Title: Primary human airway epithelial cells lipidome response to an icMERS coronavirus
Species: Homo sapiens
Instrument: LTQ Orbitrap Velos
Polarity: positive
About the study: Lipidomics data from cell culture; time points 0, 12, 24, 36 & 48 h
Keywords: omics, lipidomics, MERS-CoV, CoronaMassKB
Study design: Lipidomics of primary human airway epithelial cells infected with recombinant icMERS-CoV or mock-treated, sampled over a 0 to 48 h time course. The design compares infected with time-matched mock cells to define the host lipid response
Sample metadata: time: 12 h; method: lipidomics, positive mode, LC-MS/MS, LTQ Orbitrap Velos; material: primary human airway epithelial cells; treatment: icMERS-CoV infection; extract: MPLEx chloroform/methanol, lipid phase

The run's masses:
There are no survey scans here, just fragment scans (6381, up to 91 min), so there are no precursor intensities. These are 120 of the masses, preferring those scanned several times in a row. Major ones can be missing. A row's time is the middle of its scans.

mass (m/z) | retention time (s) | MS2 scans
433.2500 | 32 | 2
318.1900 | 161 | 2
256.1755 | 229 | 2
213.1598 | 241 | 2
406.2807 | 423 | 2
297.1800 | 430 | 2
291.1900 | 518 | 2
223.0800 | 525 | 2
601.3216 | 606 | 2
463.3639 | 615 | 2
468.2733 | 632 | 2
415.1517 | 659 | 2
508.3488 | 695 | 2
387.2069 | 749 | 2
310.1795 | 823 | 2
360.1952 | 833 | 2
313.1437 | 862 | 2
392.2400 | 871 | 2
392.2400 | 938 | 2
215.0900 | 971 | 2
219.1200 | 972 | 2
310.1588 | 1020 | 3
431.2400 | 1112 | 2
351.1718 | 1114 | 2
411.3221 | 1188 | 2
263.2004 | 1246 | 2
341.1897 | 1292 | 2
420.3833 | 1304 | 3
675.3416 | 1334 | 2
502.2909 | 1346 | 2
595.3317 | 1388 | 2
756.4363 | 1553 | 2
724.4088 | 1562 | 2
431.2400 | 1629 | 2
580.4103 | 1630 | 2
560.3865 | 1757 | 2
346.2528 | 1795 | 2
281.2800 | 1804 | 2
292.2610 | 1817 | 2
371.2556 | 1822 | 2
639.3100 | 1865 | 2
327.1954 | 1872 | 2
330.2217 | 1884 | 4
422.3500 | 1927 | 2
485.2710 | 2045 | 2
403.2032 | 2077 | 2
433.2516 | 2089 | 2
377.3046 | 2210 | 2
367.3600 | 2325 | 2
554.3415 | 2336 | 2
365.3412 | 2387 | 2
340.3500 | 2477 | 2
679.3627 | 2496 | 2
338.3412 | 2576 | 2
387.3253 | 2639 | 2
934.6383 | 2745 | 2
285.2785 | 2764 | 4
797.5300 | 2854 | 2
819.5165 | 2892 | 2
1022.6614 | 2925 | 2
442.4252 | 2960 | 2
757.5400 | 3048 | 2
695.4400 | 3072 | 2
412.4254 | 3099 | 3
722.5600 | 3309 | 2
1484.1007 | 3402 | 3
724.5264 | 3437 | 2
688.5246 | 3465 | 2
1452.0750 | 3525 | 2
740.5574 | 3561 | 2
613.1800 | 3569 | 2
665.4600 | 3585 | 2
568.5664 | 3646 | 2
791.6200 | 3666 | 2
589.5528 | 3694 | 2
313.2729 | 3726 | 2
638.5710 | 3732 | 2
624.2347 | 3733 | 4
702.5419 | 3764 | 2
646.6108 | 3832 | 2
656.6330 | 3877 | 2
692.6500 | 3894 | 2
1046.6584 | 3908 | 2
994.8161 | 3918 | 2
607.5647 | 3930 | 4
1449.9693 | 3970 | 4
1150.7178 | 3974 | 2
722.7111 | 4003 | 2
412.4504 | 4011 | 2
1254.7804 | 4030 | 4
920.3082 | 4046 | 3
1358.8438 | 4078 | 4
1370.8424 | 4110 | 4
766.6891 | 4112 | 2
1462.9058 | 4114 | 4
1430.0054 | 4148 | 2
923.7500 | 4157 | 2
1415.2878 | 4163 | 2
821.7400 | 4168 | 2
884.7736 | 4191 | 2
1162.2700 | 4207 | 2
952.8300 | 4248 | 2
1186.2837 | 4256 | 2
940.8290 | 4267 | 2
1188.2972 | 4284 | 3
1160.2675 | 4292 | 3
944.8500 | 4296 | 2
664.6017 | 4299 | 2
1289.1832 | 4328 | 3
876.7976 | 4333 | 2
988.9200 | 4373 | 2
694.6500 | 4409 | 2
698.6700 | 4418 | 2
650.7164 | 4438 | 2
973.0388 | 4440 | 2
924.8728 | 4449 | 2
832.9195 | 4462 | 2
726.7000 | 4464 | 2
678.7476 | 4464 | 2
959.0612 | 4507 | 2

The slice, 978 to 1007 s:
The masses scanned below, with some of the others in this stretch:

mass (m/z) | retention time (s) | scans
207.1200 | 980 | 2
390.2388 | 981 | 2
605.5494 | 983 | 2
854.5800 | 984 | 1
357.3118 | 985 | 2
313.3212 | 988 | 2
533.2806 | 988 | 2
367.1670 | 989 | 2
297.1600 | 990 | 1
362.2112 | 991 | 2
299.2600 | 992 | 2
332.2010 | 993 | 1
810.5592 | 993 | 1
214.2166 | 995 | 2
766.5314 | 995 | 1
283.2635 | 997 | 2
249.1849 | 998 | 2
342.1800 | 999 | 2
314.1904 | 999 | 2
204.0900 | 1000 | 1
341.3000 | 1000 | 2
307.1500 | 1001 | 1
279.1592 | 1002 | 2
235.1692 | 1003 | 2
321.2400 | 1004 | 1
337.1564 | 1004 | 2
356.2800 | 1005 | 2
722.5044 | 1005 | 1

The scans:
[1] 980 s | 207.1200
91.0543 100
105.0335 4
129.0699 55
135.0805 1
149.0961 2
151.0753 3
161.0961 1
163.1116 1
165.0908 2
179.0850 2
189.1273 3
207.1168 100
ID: Formula candidates: C13H19S+, score 0.58. If C13H19S+: fragment formulas: 129.0699 C10H9+, 91.0543 C7H7+.

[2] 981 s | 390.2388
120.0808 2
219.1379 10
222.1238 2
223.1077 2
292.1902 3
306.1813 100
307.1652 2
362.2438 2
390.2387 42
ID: C21H32N3O4+; most likely C21H31N3O4 as [M+H]+. No structure assigned.
Annotated peaks: m/z 219.1379 C14H19O2+ | m/z 306.1813 C16H24N3O3+ | m/z 390.2387 C21H32N3O4+ (precursor)

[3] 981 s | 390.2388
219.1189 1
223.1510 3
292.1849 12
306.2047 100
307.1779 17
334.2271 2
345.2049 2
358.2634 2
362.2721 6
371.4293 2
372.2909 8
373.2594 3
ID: C21H32N3O4+; most likely C21H31N3O4 as [M+H]+. No structure assigned. This scan alone may not settle the call.
Annotated peaks: m/z 306.2047 C18H28NO3+ | m/z 307.1779 C17H25NO4+•

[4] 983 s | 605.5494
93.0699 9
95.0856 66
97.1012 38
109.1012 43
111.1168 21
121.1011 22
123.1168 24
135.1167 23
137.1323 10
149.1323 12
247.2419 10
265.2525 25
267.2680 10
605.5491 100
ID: C39H73O4+; most likely C39H74O5 as [M+H-H2O]+. No structure assigned. Likely class: Glycerolipids.
Annotated peaks: m/z 93.0699 C7H9+ | m/z 95.0856 C7H11+ | m/z 97.1012 C7H13+ | m/z 109.1012 C8H13+ | m/z 111.1168 C8H15+ | m/z 121.1011 C9H13+ | m/z 123.1168 C9H15+ | m/z 135.1167 C10H15+ | m/z 137.1323 C10H17+ | m/z 149.1323 C11H17+ | m/z 247.2419 C18H31+ | m/z 265.2525 C18H33O+ | m/z 267.2680 C18H35O+ | m/z 605.5491 C39H73O4+ (precursor)

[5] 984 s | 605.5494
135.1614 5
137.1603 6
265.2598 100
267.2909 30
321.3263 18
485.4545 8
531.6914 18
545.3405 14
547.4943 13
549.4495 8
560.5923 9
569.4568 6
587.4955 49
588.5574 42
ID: Tentative composition C39H73O4+.

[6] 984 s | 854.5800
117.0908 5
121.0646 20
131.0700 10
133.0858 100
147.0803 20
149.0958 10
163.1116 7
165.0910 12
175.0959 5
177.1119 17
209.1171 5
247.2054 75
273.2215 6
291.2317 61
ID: [M+NH4]+ of C43H80O15; a weak lead is CCCCCCCCCc1ccc(OCCOCCOCCOCCOCCOCCOCCOCCOCCOCCOCCOCCOCCOCCO)cc1 or something close to it. Likely class: Phenol ethers.
Possible structures for C43H80O15 [M+NH4]+ (probability): CCCCCCCCCc1ccc(OCCOCCOCCOCCOCCOCCOCCOCCOCCOCCOCCOCCOCCOCCO)cc1 (0.23) | CCC(C)CCC(CC)c1ccc(OCCOCCOCCOCCOCCOCCOCCOCCOCCOCCOCCOCCOCCOCCO)cc1 (0.04) | CCCCCCC(C)(C)c1ccc(OCCOCCOCCOCCOCCOCCOCCOCCOCCOCCOCCOCCOCCOCCO)cc1 (0.03) | none of these (0.70)
Annotated peaks: m/z 117.0908 C6H13O2+ | m/z 121.0646 C8H9O+ | m/z 131.0700 C6H11O3+ | m/z 133.0858 C6H13O3+ | m/z 147.0803 C10H11O+ | m/z 149.0958 C10H13O+ | m/z 163.1116 C11H15O+ | m/z 165.0910 C10H13O2+ | m/z 175.0959 C8H15O4+ | m/z 177.1119 C8H17O4+ | m/z 209.1171 C12H17O3+ | m/z 247.2054 C17H27O+ | m/z 273.2215 C19H29O+ | m/z 291.2317 C19H31O2+

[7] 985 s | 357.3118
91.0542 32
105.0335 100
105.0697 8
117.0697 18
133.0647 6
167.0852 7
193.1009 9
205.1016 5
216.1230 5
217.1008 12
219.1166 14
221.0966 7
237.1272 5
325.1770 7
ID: Formula candidates: C20H41N2O3+, score 0.18. Small ions: 117.0697 C9H9+, 105.0697 C8H9+, 91.0542 C7H7+. Commonly read as 91.0542 (benzyl or tropylium), though other structures fit.

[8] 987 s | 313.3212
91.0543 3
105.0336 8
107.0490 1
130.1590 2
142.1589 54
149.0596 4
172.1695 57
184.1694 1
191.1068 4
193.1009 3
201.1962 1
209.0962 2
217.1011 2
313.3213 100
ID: C19H41N2O+; most likely C19H40N2O as [M+H]+. No structure assigned. Likely class: Carboxylic acids and derivatives.
Possible structures for C19H40N2O [M+H]+ (probability): CCCCCCCCNCCC(=O)NCCCCCCCC (in silico) (0.10) | none of these (0.90)
Annotated peaks: m/z 91.0543 C7H7+ | m/z 142.1589 C9H20N+ | m/z 172.1695 C10H22NO+ | m/z 313.3213 C19H41N2O+ (precursor)

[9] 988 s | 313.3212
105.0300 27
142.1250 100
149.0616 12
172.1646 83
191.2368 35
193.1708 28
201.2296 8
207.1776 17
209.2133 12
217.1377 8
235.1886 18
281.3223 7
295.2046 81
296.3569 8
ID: Ion formula C19H41N2O+; adduct and structure open. This scan alone may not settle the call.

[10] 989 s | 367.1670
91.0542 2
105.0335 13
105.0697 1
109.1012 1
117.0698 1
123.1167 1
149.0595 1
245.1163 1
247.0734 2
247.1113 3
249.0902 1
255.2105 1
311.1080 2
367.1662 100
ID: Tentative composition C21H23N2O4+.
Annotated peaks: m/z 91.0542 C7H7+ | m/z 105.0335 C7H5O+ | m/z 105.0697 C8H9+ | m/z 109.1012 C8H13+ | m/z 117.0698 C9H9+ | m/z 123.1167 C9H15+ | m/z 149.0595 C9H9O2+ | m/z 245.1163 C15H17O3+ | m/z 247.1113 C18H15O+ | m/z 249.0902 C17H13O2+ | m/z 367.1662 C21H23N2O4+ (precursor)

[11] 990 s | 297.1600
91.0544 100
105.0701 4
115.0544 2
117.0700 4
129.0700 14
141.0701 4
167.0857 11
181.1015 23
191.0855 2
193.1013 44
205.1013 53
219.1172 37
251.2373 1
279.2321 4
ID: Small ions: 129.0700 C10H9+, 91.0544 C7H7+. Commonly read as 91.0544 (benzyl or tropylium), though other structures fit.

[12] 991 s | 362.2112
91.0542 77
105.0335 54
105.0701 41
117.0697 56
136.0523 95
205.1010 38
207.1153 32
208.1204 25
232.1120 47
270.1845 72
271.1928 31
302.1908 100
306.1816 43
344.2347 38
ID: Tentative composition C24H28NO2+.
Annotated peaks: m/z 91.0542 C7H7+ | m/z 105.0335 C7H5O+ | m/z 105.0701 C8H9+ | m/z 117.0697 C9H9+ | m/z 136.0523 C8H8O2+• | m/z 205.1010 C16H13+ | m/z 232.1120 C17H14N+ | m/z 270.1845 C18H24NO+ | m/z 271.1928 C18H25NO+• | m/z 302.1908 C22H24N+

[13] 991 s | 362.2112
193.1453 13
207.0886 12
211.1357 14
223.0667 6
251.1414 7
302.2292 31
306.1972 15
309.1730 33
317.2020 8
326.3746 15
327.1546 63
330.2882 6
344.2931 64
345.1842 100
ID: Tentative composition C24H28NO2+.

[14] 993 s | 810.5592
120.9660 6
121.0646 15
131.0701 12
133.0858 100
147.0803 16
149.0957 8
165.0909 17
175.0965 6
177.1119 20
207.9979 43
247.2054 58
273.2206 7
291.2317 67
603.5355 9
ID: [M+NH4]+ of C41H76O14; a weak lead is CCCCCCCCCc1ccc(OCCOCCOCCOCCOCCOCCOCCOCCOCCOCCOCCOCCOCCO)cc1 or something close to it. Likely class: Phenol ethers.
Possible structures for C41H76O14 [M+NH4]+ (probability): CCCCCCCCCc1ccc(OCCOCCOCCOCCOCCOCCOCCOCCOCCOCCOCCOCCOCCO)cc1 (0.38) | CCC(C)CCC(CC)c1ccc(OCCOCCOCCOCCOCCOCCOCCOCCOCCOCCOCCOCCOCCO)cc1 (0.06) | CCCCCCC(C)(C)c1ccc(OCCOCCOCCOCCOCCOCCOCCOCCOCCOCCOCCOCCOCCO)cc1 (0.05) | CCCCCC(C)(CC)c1ccc(OCCOCCOCCOCCOCCOCCOCCOCCOCCOCCOCCOCCOCCO)cc1 (0.04) | none of these (0.47)
Annotated peaks: m/z 121.0646 C8H9O+ | m/z 131.0701 C6H11O3+ | m/z 133.0858 C6H13O3+ | m/z 147.0803 C10H11O+ | m/z 149.0957 C10H13O+ | m/z 165.0909 C10H13O2+ | m/z 175.0965 C8H15O4+ | m/z 177.1119 C8H17O4+ | m/z 247.2054 C17H27O+ | m/z 273.2206 C19H29O+ | m/z 291.2317 C19H31O2+ | m/z 603.5355 C39H71O4+

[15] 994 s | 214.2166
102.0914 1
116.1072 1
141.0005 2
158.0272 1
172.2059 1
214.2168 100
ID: Tentative composition C13H28NO+.

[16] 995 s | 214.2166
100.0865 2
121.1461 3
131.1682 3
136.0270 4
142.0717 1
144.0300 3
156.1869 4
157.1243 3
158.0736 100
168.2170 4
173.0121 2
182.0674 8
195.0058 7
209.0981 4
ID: Tentative composition C13H28NO+. This scan alone may not settle the call. Much of the strong signal is not assigned to this ion.

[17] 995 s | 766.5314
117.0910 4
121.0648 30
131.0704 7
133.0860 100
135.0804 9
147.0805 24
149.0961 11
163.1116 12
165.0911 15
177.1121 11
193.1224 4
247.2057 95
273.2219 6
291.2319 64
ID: [M+NH4]+ of C39H72O13; a weak lead is CCCCCCCCCc1ccc(OCCOCCOCCOCCOCCOCCOCCOCCOCCOCCOCCOCCO)cc1 or something close to it. Likely class: Phenol ethers.
Possible structures for C39H72O13 [M+NH4]+ (probability): CCCCCCCCCc1ccc(OCCOCCOCCOCCOCCOCCOCCOCCOCCOCCOCCOCCO)cc1 (0.22) | CCC(C)CCC(CC)c1ccc(OCCOCCOCCOCCOCCOCCOCCOCCOCCOCCOCCOCCO)cc1 (0.04) | CCCCCCC(C)(C)c1ccc(OCCOCCOCCOCCOCCOCCOCCOCCOCCOCCOCCOCCO)cc1 (0.03) | none of these (0.71)
Annotated peaks: m/z 117.0910 C6H13O2+ | m/z 121.0648 C8H9O+ | m/z 131.0704 C6H11O3+ | m/z 133.0860 C6H13O3+ | m/z 135.0804 C9H11O+ | m/z 147.0805 C10H11O+ | m/z 149.0961 C10H13O+ | m/z 163.1116 C11H15O+ | m/z 165.0911 C10H13O2+ | m/z 177.1121 C8H17O4+ | m/z 193.1224 C12H17O2+ | m/z 247.2057 C17H27O+ | m/z 273.2219 C19H29O+ | m/z 291.2319 C19H31O2+

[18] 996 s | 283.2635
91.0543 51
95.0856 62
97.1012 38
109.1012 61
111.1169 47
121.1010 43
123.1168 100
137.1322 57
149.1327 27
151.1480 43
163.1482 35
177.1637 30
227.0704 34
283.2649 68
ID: C18H35O2+; most likely C18H34O2 as [M+H]+. No structure assigned.
Annotated peaks: m/z 91.0543 C7H7+ | m/z 95.0856 C7H11+ | m/z 97.1012 C7H13+ | m/z 109.1012 C8H13+ | m/z 111.1169 C8H15+ | m/z 121.1010 C9H13+ | m/z 123.1168 C9H15+ | m/z 137.1322 C10H17+ | m/z 149.1327 C11H17+ | m/z 151.1480 C11H19+ | m/z 283.2649 C18H35O2+ (precursor)

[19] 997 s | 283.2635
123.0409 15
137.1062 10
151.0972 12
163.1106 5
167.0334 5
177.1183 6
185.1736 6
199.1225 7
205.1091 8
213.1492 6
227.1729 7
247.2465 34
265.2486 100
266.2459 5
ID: C18H35O2+; most likely C18H34O2 as [M+H]+. No structure assigned. Much of the strong signal is not assigned to this ion.

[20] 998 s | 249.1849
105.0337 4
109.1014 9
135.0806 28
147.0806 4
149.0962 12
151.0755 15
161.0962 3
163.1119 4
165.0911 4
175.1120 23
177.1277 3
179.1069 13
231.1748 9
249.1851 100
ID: C16H25O2+; most likely C16H24O2 as [M+H]+. No structure assigned.
Annotated peaks: m/z 105.0337 C7H5O+ | m/z 109.1014 C8H13+ | m/z 135.0806 C9H11O+ | m/z 147.0806 C10H11O+ | m/z 149.0962 C10H13O+ | m/z 151.0755 C9H11O2+ | m/z 161.0962 C11H13O+ | m/z 163.1119 C11H15O+ | m/z 165.0911 C10H13O2+ | m/z 175.1120 C12H15O+ | m/z 177.1277 C12H17O+ | m/z 179.1069 C11H15O2+ | m/z 231.1748 C16H23O+ | m/z 249.1851 C16H25O2+ (precursor)

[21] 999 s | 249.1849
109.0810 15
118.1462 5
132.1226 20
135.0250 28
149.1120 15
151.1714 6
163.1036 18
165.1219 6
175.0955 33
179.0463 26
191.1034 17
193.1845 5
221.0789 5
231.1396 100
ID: Ion formula C16H25O2+; adduct and structure open. This scan alone may not settle the call. Much of the strong signal is not assigned to this ion.

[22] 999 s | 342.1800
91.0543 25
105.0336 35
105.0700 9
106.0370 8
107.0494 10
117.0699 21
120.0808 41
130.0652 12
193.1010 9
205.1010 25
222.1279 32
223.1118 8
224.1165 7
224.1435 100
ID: Formula candidates: C19H24N3O3+, score 0.39. Small ions: 130.0652 C9H8N+, 120.0808 C8H10N+, 117.0699 C9H9+, 107.0494 C7H7O+, 105.0700 C8H9+, 91.0543 C7H7+. Commonly read as 120.0808 (phenylalanine immonium), 91.0543 (benzyl or tropylium), though other structures fit.

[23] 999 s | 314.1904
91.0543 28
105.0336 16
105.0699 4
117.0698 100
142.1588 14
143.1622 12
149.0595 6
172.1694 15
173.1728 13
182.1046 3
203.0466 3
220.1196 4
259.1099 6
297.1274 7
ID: Tentative composition C23H24N+.
Annotated peaks: m/z 91.0543 C7H7+ | m/z 105.0699 C8H9+ | m/z 117.0698 C9H9+

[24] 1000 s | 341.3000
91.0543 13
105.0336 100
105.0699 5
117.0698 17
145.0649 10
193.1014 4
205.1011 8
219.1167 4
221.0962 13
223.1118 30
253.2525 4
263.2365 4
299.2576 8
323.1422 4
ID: Small ions: 117.0698 C9H9+, 105.0699 C8H9+, 91.0543 C7H7+.

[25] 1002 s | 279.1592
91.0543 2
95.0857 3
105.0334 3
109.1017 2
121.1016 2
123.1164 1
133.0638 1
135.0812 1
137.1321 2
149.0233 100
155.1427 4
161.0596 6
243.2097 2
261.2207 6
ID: C16H23O4+; most likely C16H22O4 as [M+H]+. No structure assigned. Likely class: Benzene and substituted derivatives.
Annotated peaks: m/z 149.0233 C8H5O3+ | m/z 161.0596 C10H9O2+

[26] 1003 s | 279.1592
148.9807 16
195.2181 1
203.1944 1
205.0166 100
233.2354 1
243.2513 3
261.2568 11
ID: Ion formula C16H23O4+; adduct and structure open. This scan alone may not settle the call. Much of the strong signal is not assigned to this ion.

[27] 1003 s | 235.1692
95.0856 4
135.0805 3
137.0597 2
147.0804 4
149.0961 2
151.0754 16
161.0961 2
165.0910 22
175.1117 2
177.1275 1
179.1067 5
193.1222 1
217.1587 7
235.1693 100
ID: C15H23O2+; most likely C15H22O2 as [M+H]+. No structure assigned. Likely class: Organooxygen compounds.
Annotated peaks: m/z 95.0856 C7H11+ | m/z 135.0805 C9H11O+ | m/z 137.0597 C8H9O2+ | m/z 147.0804 C10H11O+ | m/z 149.0961 C10H13O+ | m/z 151.0754 C9H11O2+ | m/z 161.0961 C11H13O+ | m/z 165.0910 C10H13O2+ | m/z 175.1117 C12H15O+ | m/z 177.1275 C12H17O+ | m/z 179.1067 C11H15O2+ | m/z 193.1222 C12H17O2+ | m/z 217.1587 C15H21O+ | m/z 235.1693 C15H23O2+ (precursor)

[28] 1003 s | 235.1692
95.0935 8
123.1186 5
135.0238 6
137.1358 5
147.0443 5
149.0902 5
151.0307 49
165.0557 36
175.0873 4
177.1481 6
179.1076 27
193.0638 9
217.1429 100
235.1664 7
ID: Ion formula C15H23O2+; adduct and structure open. This scan alone may not settle the call. Much of the strong signal is not assigned to this ion.

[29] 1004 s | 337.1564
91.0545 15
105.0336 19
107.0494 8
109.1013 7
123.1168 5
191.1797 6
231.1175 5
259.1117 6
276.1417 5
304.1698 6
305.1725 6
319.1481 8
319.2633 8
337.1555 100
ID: Small ions: 123.1168 C9H15+, 109.1013 C8H13+, 107.0494 C7H7O+, 91.0545 C7H7+. Commonly read as 91.0545 (benzyl or tropylium), though other structures fit.

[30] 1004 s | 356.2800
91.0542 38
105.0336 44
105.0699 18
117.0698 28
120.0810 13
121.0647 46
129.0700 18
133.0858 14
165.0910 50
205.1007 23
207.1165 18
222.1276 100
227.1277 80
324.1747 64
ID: C20H38NO4+; most likely C20H34O4 as [M+NH4]+. No structure assigned. Likely class: Benzene and substituted derivatives.
Possible structures for C20H34O4 [M+NH4]+ (probability): CC(C)(C)CC(C)(C)c1ccc(OCCOCCOCCO)cc1 (0.52) | none of these (0.48)
Annotated peaks: m/z 91.0542 C7H7+ | m/z 105.0336 C7H5O+ | m/z 105.0699 C8H9+ | m/z 117.0698 C9H9+ | m/z 121.0647 C8H9O+ | m/z 129.0700 C10H9+ | m/z 165.0910 C10H13O2+ | m/z 227.1277 C12H19O4+

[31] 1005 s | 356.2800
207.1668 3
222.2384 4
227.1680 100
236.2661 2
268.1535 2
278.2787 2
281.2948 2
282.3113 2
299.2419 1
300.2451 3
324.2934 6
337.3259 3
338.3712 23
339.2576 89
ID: Ion formula C20H38NO4+; adduct and structure open. This scan alone may not settle the call. Much of the strong signal is not assigned to this ion.

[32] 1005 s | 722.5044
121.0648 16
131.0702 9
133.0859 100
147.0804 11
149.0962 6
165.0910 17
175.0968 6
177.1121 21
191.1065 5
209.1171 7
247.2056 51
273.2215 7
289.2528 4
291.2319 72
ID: [M+NH4]+ of C37H68O12; a weak lead is CCCCCCCCCc1ccc(OCCOCCOCCOCCOCCOCCOCCOCCOCCOCCOCCO)cc1 or something close to it. Likely class: Phenol ethers.
Possible structures for C37H68O12 [M+NH4]+ (probability): CCCCCCCCCc1ccc(OCCOCCOCCOCCOCCOCCOCCOCCOCCOCCOCCO)cc1 (0.29) | CCCCCCC(C)(C)c1ccc(OCCOCCOCCOCCOCCOCCOCCOCCOCCOCCOCCO)cc1 (0.05) | CCC(C)CCC(CC)c1ccc(OCCOCCOCCOCCOCCOCCOCCOCCOCCOCCOCCO)cc1 (0.05) | CCCCCC(C)(CC)c1ccc(OCCOCCOCCOCCOCCOCCOCCOCCOCCOCCOCCO)cc1 (0.04) | none of these (0.57)
Annotated peaks: m/z 121.0648 C8H9O+ | m/z 131.0702 C6H11O3+ | m/z 133.0859 C6H13O3+ | m/z 147.0804 C10H11O+ | m/z 149.0962 C10H13O+ | m/z 165.0910 C10H13O2+ | m/z 175.0968 C8H15O4+ | m/z 177.1121 C8H17O4+ | m/z 191.1065 C12H15O2+ | m/z 209.1171 C12H17O3+ | m/z 247.2056 C17H27O+ | m/z 273.2215 C19H29O+ | m/z 289.2528 C20H33O+ | m/z 291.2319 C19H31O2+

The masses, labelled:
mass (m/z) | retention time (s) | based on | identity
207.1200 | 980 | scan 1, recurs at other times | unassigned (perhaps background, or a peak's tail)
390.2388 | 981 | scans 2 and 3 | probably C21H31N3O4 [M+H]+
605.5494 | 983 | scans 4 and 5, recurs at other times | probably C39H74O5 [M+H-H2O]+ (perhaps background, or a peak's tail)
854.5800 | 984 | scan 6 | tentatively CCCCCCCCCc1ccc(OCCOCCOCCOCCOCCOCCOCCOCCOCCOCCOCCOCCOCCOCCO)cc1 or an isomer, C43H80O15 [M+NH4]+, usually a lab contaminant
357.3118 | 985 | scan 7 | unassigned
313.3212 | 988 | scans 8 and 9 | probably C19H40N2O [M+H]+
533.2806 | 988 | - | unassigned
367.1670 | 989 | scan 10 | tentatively C21H23N2O4+
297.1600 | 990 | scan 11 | unassigned
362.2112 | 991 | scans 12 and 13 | tentatively C24H28NO2+
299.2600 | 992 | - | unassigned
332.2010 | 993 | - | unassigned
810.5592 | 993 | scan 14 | tentatively CCCCCCCCCc1ccc(OCCOCCOCCOCCOCCOCCOCCOCCOCCOCCOCCOCCOCCO)cc1 or an isomer, C41H76O14 [M+NH4]+, usually a lab contaminant
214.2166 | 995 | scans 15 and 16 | tentatively C13H28NO+
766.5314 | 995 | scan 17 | tentatively CCCCCCCCCc1ccc(OCCOCCOCCOCCOCCOCCOCCOCCOCCOCCOCCOCCO)cc1 or an isomer, C39H72O13 [M+NH4]+, usually a lab contaminant
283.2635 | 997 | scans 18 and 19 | probably C18H34O2 [M+H]+
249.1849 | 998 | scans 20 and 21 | probably C16H24O2 [M+H]+
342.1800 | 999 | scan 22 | unassigned
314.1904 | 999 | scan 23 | tentatively C23H24N+
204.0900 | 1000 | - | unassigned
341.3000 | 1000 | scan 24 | unassigned
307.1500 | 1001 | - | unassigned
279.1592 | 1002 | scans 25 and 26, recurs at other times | probably C16H22O4 [M+H]+ (perhaps background, or a peak's tail)
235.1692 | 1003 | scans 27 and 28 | probably C15H22O2 [M+H]+
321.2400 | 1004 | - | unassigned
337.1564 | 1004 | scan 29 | unassigned
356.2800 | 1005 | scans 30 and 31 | probably C20H34O4 [M+NH4]+
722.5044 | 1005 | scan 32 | tentatively CCCCCCCCCc1ccc(OCCOCCOCCOCCOCCOCCOCCOCCOCCOCCOCCO)cc1 or an isomer, C37H68O12 [M+NH4]+, usually a lab contaminant